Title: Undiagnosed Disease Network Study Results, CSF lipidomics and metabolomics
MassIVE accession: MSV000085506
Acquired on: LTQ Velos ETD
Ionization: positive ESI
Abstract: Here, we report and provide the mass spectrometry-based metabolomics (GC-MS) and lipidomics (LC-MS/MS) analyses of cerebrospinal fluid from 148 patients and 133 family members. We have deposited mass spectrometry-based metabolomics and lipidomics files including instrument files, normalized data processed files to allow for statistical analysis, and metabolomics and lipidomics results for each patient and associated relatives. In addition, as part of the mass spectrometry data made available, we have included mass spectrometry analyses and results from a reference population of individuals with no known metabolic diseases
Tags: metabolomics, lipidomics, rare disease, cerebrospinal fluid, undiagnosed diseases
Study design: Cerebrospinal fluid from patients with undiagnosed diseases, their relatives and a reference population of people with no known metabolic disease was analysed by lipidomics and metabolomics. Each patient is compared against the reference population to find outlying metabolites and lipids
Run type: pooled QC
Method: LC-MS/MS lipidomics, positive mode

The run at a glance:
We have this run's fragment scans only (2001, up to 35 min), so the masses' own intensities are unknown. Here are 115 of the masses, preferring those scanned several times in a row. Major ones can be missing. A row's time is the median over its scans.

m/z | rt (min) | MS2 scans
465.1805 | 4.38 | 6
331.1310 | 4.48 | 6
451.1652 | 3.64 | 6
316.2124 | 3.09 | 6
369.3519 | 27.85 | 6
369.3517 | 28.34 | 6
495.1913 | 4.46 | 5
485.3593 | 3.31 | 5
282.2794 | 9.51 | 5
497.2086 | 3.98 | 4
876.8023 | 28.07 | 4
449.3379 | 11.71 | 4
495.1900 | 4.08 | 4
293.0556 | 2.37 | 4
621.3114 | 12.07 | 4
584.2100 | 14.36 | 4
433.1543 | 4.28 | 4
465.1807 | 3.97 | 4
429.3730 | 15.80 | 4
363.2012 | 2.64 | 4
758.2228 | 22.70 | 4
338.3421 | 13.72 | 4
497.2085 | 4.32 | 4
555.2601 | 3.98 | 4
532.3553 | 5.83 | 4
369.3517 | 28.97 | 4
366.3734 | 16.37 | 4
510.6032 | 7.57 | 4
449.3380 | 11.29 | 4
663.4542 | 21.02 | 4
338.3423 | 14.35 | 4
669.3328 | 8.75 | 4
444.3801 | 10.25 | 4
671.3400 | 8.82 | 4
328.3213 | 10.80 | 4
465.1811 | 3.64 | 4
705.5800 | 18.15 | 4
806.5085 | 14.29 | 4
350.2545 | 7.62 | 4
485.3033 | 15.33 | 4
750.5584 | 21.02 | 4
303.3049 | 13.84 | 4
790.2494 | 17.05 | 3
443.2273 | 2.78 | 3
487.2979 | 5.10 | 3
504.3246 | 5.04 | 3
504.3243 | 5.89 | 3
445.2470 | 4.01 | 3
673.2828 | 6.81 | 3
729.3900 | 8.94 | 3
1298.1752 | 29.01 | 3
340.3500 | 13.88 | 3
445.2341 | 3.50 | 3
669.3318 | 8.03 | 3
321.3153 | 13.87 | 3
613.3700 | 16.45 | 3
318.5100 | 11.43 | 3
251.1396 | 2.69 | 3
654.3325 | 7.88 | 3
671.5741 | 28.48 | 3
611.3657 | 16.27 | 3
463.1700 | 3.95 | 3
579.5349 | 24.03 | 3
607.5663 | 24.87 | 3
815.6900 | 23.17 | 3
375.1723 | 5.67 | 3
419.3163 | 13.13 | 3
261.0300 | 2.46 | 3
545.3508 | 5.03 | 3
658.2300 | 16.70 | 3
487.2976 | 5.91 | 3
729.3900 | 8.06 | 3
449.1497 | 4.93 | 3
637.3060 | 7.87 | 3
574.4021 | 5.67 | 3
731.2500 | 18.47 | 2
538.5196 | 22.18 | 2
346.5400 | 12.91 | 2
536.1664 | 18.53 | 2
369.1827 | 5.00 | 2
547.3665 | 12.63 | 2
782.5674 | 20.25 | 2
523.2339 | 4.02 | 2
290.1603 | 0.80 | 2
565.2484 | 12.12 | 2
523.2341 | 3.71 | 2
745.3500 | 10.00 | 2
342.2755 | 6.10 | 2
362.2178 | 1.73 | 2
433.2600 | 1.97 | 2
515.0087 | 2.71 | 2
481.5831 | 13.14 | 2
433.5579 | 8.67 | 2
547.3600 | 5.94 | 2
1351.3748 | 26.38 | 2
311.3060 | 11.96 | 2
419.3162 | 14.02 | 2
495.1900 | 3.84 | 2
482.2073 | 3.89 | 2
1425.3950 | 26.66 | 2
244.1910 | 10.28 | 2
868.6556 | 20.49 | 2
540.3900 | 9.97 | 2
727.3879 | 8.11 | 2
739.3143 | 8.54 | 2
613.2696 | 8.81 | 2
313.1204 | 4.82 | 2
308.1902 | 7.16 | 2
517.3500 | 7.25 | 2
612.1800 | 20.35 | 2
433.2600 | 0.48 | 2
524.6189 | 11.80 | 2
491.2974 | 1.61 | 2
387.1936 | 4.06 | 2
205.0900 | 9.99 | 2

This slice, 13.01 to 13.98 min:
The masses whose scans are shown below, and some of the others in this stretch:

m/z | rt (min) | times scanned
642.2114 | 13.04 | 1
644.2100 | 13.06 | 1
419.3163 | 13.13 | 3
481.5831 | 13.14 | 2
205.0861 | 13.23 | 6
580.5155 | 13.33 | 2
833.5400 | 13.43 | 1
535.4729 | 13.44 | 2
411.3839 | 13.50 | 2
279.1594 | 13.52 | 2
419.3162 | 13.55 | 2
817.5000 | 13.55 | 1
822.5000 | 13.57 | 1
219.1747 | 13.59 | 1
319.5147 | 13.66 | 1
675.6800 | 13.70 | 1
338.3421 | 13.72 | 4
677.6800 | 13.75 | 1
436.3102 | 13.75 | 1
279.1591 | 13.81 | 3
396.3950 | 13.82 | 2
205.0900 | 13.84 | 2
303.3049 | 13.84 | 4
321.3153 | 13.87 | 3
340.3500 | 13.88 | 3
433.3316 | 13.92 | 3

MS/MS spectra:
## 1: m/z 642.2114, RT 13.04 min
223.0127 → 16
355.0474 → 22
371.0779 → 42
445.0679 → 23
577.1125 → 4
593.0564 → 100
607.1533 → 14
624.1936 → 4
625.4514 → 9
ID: Likely siloxane background ion. This scan alone may not settle the call. Estimated probability 0.93.

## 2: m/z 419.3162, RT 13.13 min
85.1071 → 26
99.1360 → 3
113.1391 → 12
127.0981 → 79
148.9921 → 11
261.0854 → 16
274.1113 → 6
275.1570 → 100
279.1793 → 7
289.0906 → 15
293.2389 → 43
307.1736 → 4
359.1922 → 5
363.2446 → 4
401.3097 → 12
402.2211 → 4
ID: Ion formula C26H43O4+; adduct and structure open. This scan alone may not settle the call. Some main peaks are unassigned, so the spectrum may be mixed.

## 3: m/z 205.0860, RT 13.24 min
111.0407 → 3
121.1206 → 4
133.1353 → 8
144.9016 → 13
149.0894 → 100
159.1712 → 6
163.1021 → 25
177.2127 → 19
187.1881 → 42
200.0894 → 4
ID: Tentative composition C12H13O3+. This scan alone may not settle the call. Some main peaks are unassigned, so the spectrum may be mixed.

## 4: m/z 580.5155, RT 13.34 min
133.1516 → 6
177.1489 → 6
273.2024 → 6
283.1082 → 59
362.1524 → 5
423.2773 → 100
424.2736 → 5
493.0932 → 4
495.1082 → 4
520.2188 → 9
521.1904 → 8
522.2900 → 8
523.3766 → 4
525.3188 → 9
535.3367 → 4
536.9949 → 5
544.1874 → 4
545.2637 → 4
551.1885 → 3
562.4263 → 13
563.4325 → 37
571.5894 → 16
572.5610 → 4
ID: Tentative composition C32H70NO7+. This scan alone may not settle the call. Some main peaks are unassigned, so the spectrum may be mixed.

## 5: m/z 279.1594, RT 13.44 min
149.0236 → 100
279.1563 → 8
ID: [M+H]+ of C16H22O4; a weak lead is Dibutyl phthalate, CCCCOC(=O)c1ccccc1C(=O)OCCCC or something close to it. Estimated probability 0.52.
Annotated peaks: 149.0236 C8H5O3+ (loss of C8H18O) | 279.1563 precursor

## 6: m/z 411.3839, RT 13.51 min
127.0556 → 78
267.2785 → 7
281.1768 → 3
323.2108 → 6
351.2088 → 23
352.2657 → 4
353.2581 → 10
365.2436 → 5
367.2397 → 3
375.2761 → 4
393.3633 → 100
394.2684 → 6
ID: Ion formula C26H51O3+; adduct and structure open. This scan alone may not settle the call.

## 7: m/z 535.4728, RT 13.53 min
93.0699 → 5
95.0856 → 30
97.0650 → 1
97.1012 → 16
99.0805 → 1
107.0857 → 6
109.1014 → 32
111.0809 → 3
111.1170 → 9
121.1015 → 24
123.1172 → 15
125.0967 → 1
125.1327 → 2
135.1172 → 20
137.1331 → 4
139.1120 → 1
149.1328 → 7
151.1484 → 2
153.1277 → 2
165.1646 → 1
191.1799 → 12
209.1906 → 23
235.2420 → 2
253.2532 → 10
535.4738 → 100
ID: Ion formula C34H63O4+; adduct and structure open. Estimated probability 0.95.
Annotated peaks: 93.0699 C7H9+ | 95.0856 C7H11+ | 97.1012 C7H13+ | 107.0857 C8H11+ | 109.1014 C8H13+ | 111.0809 C7H11O+ | 111.1170 C8H15+ | 121.1015 C9H13+ | 123.1172 C9H15+ | 125.1327 C9H17+ | 135.1172 C10H15+ | 137.1331 C10H17+ | 139.1120 C9H15O+ | 149.1328 C11H17+ | 151.1484 C11H19+ | 153.1277 C10H17O+ | 165.1646 C12H21+ | 191.1799 C14H23+ | 209.1906 C14H25O+ | 235.2420 C17H31+ | 253.2532 C17H33O+ | 535.4738 precursor

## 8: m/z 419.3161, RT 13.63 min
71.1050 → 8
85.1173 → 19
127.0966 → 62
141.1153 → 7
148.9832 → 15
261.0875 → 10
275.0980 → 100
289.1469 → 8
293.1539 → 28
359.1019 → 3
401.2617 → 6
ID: Tentative composition C26H43O4+. This scan alone may not settle the call. Some main peaks are unassigned, so the spectrum may be mixed.

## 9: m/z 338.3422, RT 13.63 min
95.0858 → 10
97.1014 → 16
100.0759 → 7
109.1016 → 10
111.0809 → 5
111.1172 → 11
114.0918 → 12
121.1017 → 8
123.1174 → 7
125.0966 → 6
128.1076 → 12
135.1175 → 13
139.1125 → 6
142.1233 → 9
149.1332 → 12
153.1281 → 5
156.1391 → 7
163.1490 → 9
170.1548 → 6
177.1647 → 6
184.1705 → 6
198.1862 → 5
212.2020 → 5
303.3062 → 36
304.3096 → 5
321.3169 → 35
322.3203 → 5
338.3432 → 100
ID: Ion formula C22H44NO+; adduct and structure open. Estimated probability 1.00.
Annotated peaks: 95.0858 C7H11+ | 97.1014 C7H13+ | 100.0759 C5H10NO+ | 109.1016 C8H13+ | 111.0809 C7H11O+ | 111.1172 C8H15+ | 114.0918 C6H12NO+ | 121.1017 C9H13+ | 123.1174 C9H15+ | 125.0966 C8H13O+ | 128.1076 C7H14NO+ | 135.1175 C10H15+ | 139.1125 C9H15O+ (loss of C13H29N) | 142.1233 C8H16NO+ (loss of C14H28) | 149.1332 C11H17+ | 153.1281 C10H17O+ (loss of C12H27N) | 156.1391 C9H18NO+ (loss of C13H26) | 163.1490 C12H19+ | 170.1548 C10H20NO+ (loss of C12H24) | 177.1647 C13H21+ | 184.1705 C11H22NO+ (loss of C11H22) | 198.1862 C12H24NO+ (loss of C10H20) | 212.2020 C13H26NO+ (loss of C9H18) | 303.3062 C22H39+ (loss of H2O + NH3) | 321.3169 C22H41O+ (loss of NH3) | 338.3432 precursor

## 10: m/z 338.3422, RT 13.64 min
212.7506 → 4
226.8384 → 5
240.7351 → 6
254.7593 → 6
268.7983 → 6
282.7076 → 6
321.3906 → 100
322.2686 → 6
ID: Ion formula C22H44NO+; adduct and structure open. This scan alone may not settle the call. Some main peaks are unassigned, so the spectrum may be mixed.

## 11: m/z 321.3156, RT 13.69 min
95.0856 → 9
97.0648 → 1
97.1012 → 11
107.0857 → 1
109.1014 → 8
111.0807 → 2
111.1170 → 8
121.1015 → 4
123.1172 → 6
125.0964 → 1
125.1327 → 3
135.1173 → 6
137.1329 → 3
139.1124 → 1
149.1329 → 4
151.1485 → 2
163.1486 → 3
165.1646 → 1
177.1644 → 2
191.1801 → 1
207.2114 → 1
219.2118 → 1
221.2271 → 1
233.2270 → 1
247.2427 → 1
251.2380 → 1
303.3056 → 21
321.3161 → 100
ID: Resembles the [M+H-H2O]+ spectrum of Lactobacillic acid (CCCCCCC1CC1CCCCCCCCCC(=O)O, m/z 279.2682); the precursor differs by +C3H6. 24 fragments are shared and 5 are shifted. Ion formula C22H41O+.
Annotated peaks: 95.0856 C7H11+ | 97.0648 C6H9O+ | 97.1012 C7H13+ | 107.0857 C8H11+ | 109.1014 C8H13+ | 111.0807 C7H11O+ | 111.1170 C8H15+ | 121.1015 C9H13+ | 123.1172 C9H15+ (loss of C13H26O) | 125.0964 C8H13O+ (loss of C14H28) | 125.1327 C9H17+ (loss of C13H24O) | 135.1173 C10H15+ (loss of C12H26O) | 137.1329 C10H17+ (loss of C12H24O) | 139.1124 C9H15O+ (loss of C13H26) | 149.1329 C11H17+ (loss of C11H24O) | 151.1485 C11H19+ (loss of C11H22O) | 163.1486 C12H19+ (loss of C10H22O) | 165.1646 C12H21+ (loss of C10H20O) | 177.1644 C13H21+ (loss of C9H20O) | 191.1801 C14H23+ (loss of C8H18O) | 207.2114 C15H27+ (loss of C7H14O) | 219.2118 C16H27+ (loss of C6H14O) | 221.2271 C16H29+ (loss of C6H12O) | 233.2270 C17H29+ (loss of C5H12O) | 247.2427 C18H31+ (loss of C4H10O) | 251.2380 C17H31O+ (loss of C5H10) | 303.3056 C22H39+ (loss of H2O) | 321.3161 precursor

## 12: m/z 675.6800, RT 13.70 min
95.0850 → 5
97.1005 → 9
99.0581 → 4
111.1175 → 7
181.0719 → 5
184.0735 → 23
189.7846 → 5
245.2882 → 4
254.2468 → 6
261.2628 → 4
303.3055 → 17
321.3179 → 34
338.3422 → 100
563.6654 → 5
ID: Ion formula C44H87N2O2+; adduct and structure open. This scan alone may not settle the call. Estimated probability 0.93.
Annotated peaks: 95.0850 C7H11+ | 97.1005 C7H13+ | 111.1175 C8H15+ | 303.3055 C22H39+ | 338.3422 C22H44NO+

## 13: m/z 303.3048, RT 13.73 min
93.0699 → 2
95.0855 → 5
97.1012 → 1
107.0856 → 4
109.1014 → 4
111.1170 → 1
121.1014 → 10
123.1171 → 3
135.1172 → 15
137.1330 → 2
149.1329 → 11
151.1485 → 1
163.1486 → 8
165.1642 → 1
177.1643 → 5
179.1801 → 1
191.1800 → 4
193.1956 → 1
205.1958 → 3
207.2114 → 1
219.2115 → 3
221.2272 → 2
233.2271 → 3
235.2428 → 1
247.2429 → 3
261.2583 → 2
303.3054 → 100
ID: Ion formula C22H39+; adduct and structure open. May be an in-source fragment. Estimated probability 1.00.
Annotated peaks: 93.0699 C7H9+ | 95.0855 C7H11+ | 97.1012 C7H13+ | 107.0856 C8H11+ (loss of C14H28) | 109.1014 C8H13+ (loss of C14H26) | 111.1170 C8H15+ (loss of C14H24) | 121.1014 C9H13+ (loss of C13H26) | 123.1171 C9H15+ (loss of C13H24) | 135.1172 C10H15+ (loss of C12H24) | 137.1330 C10H17+ (loss of C12H22) | 149.1329 C11H17+ (loss of C11H22) | 151.1485 C11H19+ (loss of C11H20) | 163.1486 C12H19+ (loss of C10H20) | 165.1642 C12H21+ (loss of C10H18) | 177.1643 C13H21+ (loss of C9H18) | 179.1801 C13H23+ (loss of C9H16) | 191.1800 C14H23+ (loss of C8H16) | 193.1956 C14H25+ (loss of C8H14) | 205.1958 C15H25+ (loss of C7H14) | 207.2114 C15H27+ (loss of C7H12) | 219.2115 C16H27+ (loss of C6H12) | 221.2272 C16H29+ (loss of C6H10) | 233.2271 C17H29+ (loss of C5H10) | 235.2428 C17H31+ (loss of C5H8) | 247.2429 C18H31+ (loss of C4H8) | 261.2583 C19H33+ (loss of C3H6) | 303.3054 precursor

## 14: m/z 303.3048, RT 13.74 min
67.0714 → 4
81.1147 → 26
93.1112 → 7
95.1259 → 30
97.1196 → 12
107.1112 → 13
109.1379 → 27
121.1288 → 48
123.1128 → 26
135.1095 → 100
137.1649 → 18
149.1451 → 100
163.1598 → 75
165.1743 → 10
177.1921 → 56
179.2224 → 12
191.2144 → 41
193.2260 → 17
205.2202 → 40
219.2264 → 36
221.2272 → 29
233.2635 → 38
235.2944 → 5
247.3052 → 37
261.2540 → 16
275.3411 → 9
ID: Ion formula C22H39+; adduct and structure open. This scan alone may not settle the call. Some main peaks are unassigned, so the spectrum may be mixed.

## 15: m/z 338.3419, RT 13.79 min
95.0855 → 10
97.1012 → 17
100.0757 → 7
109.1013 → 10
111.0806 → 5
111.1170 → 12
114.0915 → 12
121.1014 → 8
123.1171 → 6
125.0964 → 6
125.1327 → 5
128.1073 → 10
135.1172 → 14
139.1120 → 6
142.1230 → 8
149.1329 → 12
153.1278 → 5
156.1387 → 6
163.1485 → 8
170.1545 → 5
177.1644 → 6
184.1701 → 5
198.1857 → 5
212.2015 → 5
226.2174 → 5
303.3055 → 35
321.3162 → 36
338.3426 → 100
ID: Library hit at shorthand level: FA 22:1 amide | C22H43NO | [M+H]+.
Annotated peaks: 97.1012 C7H13+ | 109.1013 C8H13+ | 111.1170 C8H15+ | 114.0915 C6H12NO+ | 121.1014 C9H13+ | 123.1171 C9H15+ | 125.1327 C9H17+ | 128.1073 C7H14NO+ | 135.1172 C10H15+ | 139.1120 C9H15O+ (loss of C13H29N) | 142.1230 C8H16NO+ (loss of C14H28) | 149.1329 C11H17+ | 153.1278 C10H17O+ (loss of C12H27N) | 156.1387 C9H18NO+ (loss of C13H26) | 163.1485 C12H19+ | 170.1545 C10H20NO+ (loss of C12H24) | 177.1644 C13H21+ | 184.1701 C11H22NO+ (loss of C11H22) | 198.1857 C12H24NO+ (loss of C10H20) | 212.2015 C13H26NO+ (loss of C9H18) | 226.2174 C14H28NO+ (loss of C8H16) | 303.3055 C22H39+ (loss of H2O + NH3) | 321.3162 C22H41O+ (loss of NH3) | 338.3426 precursor

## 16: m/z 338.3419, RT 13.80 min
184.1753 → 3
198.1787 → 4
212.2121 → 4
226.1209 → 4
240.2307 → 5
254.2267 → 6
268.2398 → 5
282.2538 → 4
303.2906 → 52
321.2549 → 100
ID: Ion formula C22H44NO+; adduct and structure open. This scan alone may not settle the call. Some main peaks are unassigned, so the spectrum may be mixed.

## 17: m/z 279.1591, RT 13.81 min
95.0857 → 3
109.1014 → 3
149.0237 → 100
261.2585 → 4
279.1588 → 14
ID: [M+H]+ of C16H22O4; a weak lead is Dibutyl phthalate, CCCCOC(=O)c1ccccc1C(=O)OCCCC or something close to it. Estimated probability 0.51.
Annotated peaks: 149.0237 C8H5O3+ (loss of C8H18O) | 279.1588 precursor

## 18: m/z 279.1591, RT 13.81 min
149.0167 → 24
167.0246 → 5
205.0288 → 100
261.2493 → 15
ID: Ion formula C16H23O4+; adduct and structure open. This scan alone may not settle the call. Some main peaks are unassigned, so the spectrum may be mixed.

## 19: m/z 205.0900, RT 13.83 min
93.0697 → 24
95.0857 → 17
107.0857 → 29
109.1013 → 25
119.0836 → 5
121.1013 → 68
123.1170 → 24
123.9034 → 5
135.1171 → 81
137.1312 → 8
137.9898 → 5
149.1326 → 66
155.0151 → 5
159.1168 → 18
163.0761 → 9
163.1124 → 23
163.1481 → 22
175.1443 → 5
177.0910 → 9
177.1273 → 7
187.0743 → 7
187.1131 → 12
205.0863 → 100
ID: Low-mass fragments fit 159.1168 C12H15+, 123.1170 C9H15+, 109.1013 C8H13+, 95.0857 C7H11+.

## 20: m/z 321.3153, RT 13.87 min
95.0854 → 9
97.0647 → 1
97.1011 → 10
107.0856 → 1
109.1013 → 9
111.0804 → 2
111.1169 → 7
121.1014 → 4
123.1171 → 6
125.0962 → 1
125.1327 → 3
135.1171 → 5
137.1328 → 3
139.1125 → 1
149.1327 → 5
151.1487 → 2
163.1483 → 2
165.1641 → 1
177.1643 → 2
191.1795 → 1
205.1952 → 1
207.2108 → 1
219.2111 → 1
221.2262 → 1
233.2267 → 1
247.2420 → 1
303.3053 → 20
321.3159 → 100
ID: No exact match. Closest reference: Lactobacillic acid, CCCCCCC1CC1CCCCCCCCCC(=O)O ([M+H-H2O]+ 279.2682), shifted by +42.0470 (+C3H6). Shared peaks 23, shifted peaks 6. That gives C22H41O+.
Annotated peaks: 95.0854 C7H11+ | 97.0647 C6H9O+ | 97.1011 C7H13+ | 107.0856 C8H11+ | 109.1013 C8H13+ | 111.0804 C7H11O+ | 111.1169 C8H15+ | 121.1014 C9H13+ | 123.1171 C9H15+ (loss of C13H26O) | 125.0962 C8H13O+ (loss of C14H28) | 125.1327 C9H17+ (loss of C13H24O) | 135.1171 C10H15+ (loss of C12H26O) | 137.1328 C10H17+ (loss of C12H24O) | 139.1125 C9H15O+ (loss of C13H26) | 149.1327 C11H17+ (loss of C11H24O) | 151.1487 C11H19+ (loss of C11H22O) | 163.1483 C12H19+ (loss of C10H22O) | 165.1641 C12H21+ (loss of C10H20O) | 177.1643 C13H21+ (loss of C9H20O) | 191.1795 C14H23+ (loss of C8H18O) | 205.1952 C15H25+ (loss of C7H16O) | 207.2108 C15H27+ (loss of C7H14O) | 219.2111 C16H27+ (loss of C6H14O) | 221.2262 C16H29+ (loss of C6H12O) | 233.2267 C17H29+ (loss of C5H12O) | 247.2420 C18H31+ (loss of C4H10O) | 303.3053 C22H39+ (loss of H2O) | 321.3159 precursor

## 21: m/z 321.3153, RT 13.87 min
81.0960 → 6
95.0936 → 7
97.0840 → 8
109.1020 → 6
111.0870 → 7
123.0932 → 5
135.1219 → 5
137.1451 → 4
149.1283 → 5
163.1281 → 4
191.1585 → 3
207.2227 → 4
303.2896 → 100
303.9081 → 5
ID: Tentative composition C22H41O+. This ion alone may not settle the call. Some main peaks are unassigned, so the spectrum may be mixed.

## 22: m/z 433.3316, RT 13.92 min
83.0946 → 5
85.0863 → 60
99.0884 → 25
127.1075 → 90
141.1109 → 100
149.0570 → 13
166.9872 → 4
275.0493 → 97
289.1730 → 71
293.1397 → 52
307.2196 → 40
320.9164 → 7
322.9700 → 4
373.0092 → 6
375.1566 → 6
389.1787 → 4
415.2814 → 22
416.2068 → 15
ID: Tentative composition C27H45O4+. This scan alone may not settle the call. Some main peaks are unassigned, so the spectrum may be mixed.

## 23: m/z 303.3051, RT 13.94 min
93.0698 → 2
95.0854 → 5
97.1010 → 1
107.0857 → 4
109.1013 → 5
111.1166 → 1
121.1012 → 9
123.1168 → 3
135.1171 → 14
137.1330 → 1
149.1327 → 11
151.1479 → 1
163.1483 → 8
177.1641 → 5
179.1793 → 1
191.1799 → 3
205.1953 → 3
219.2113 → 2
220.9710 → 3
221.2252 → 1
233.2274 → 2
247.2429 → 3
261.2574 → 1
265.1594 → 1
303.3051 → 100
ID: Ion formula C22H39+; adduct and structure open. May be an in-source fragment. Estimated probability 1.00.
Annotated peaks: 93.0698 C7H9+ | 95.0854 C7H11+ | 97.1010 C7H13+ | 107.0857 C8H11+ (loss of C14H28) | 109.1013 C8H13+ (loss of C14H26) | 111.1166 C8H15+ (loss of C14H24) | 121.1012 C9H13+ (loss of C13H26) | 123.1168 C9H15+ (loss of C13H24) | 135.1171 C10H15+ (loss of C12H24) | 137.1330 C10H17+ (loss of C12H22) | 149.1327 C11H17+ (loss of C11H22) | 151.1479 C11H19+ (loss of C11H20) | 163.1483 C12H19+ (loss of C10H20) | 177.1641 C13H21+ (loss of C9H18) | 179.1793 C13H23+ (loss of C9H16) | 191.1799 C14H23+ (loss of C8H16) | 205.1953 C15H25+ (loss of C7H14) | 219.2113 C16H27+ (loss of C6H12) | 233.2274 C17H29+ (loss of C5H10) | 247.2429 C18H31+ (loss of C4H8) | 261.2574 C19H33+ (loss of C3H6) | 303.3051 precursor

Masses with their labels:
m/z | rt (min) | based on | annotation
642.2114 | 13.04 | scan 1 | probably a siloxane background ion
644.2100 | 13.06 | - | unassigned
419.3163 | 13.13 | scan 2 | probably C26H43O4+ (the spectrum may be mixed)
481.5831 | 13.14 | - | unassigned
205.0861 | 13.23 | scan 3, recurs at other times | tentatively C12H13O3+ (the spectrum may be mixed) (perhaps background, or a peak's tail)
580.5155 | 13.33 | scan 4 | tentatively C32H70NO7+ (the spectrum may be mixed)
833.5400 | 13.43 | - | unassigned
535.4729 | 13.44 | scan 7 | C34H63O4+
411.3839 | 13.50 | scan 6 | probably C26H51O3+
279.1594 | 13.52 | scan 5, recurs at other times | tentatively Dibutyl phthalate or an isomer, C16H22O4 [M+H]+, usually a lab contaminant (perhaps background, or a peak's tail)
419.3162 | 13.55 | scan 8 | tentatively C26H43O4+ (the spectrum may be mixed)
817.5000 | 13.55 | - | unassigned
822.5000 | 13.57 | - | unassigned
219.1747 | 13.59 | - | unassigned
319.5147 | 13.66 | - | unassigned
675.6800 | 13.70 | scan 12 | probably C44H87N2O2+
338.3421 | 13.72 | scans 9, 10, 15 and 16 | putatively FA 22:1 amide, C22H43NO [M+H]+, usually a lab contaminant
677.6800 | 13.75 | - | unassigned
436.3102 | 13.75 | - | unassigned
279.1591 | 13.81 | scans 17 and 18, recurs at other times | tentatively Dibutyl phthalate or an isomer, C16H22O4 [M+H]+, usually a lab contaminant (perhaps background, or a peak's tail)
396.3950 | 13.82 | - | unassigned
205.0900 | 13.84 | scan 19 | unassigned
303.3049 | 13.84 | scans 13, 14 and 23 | C22H39+
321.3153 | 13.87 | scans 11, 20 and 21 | C22H41O+
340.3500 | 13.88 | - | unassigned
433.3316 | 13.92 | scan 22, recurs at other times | tentatively C27H45O4+ (the spectrum may be mixed) (perhaps background, or a peak's tail)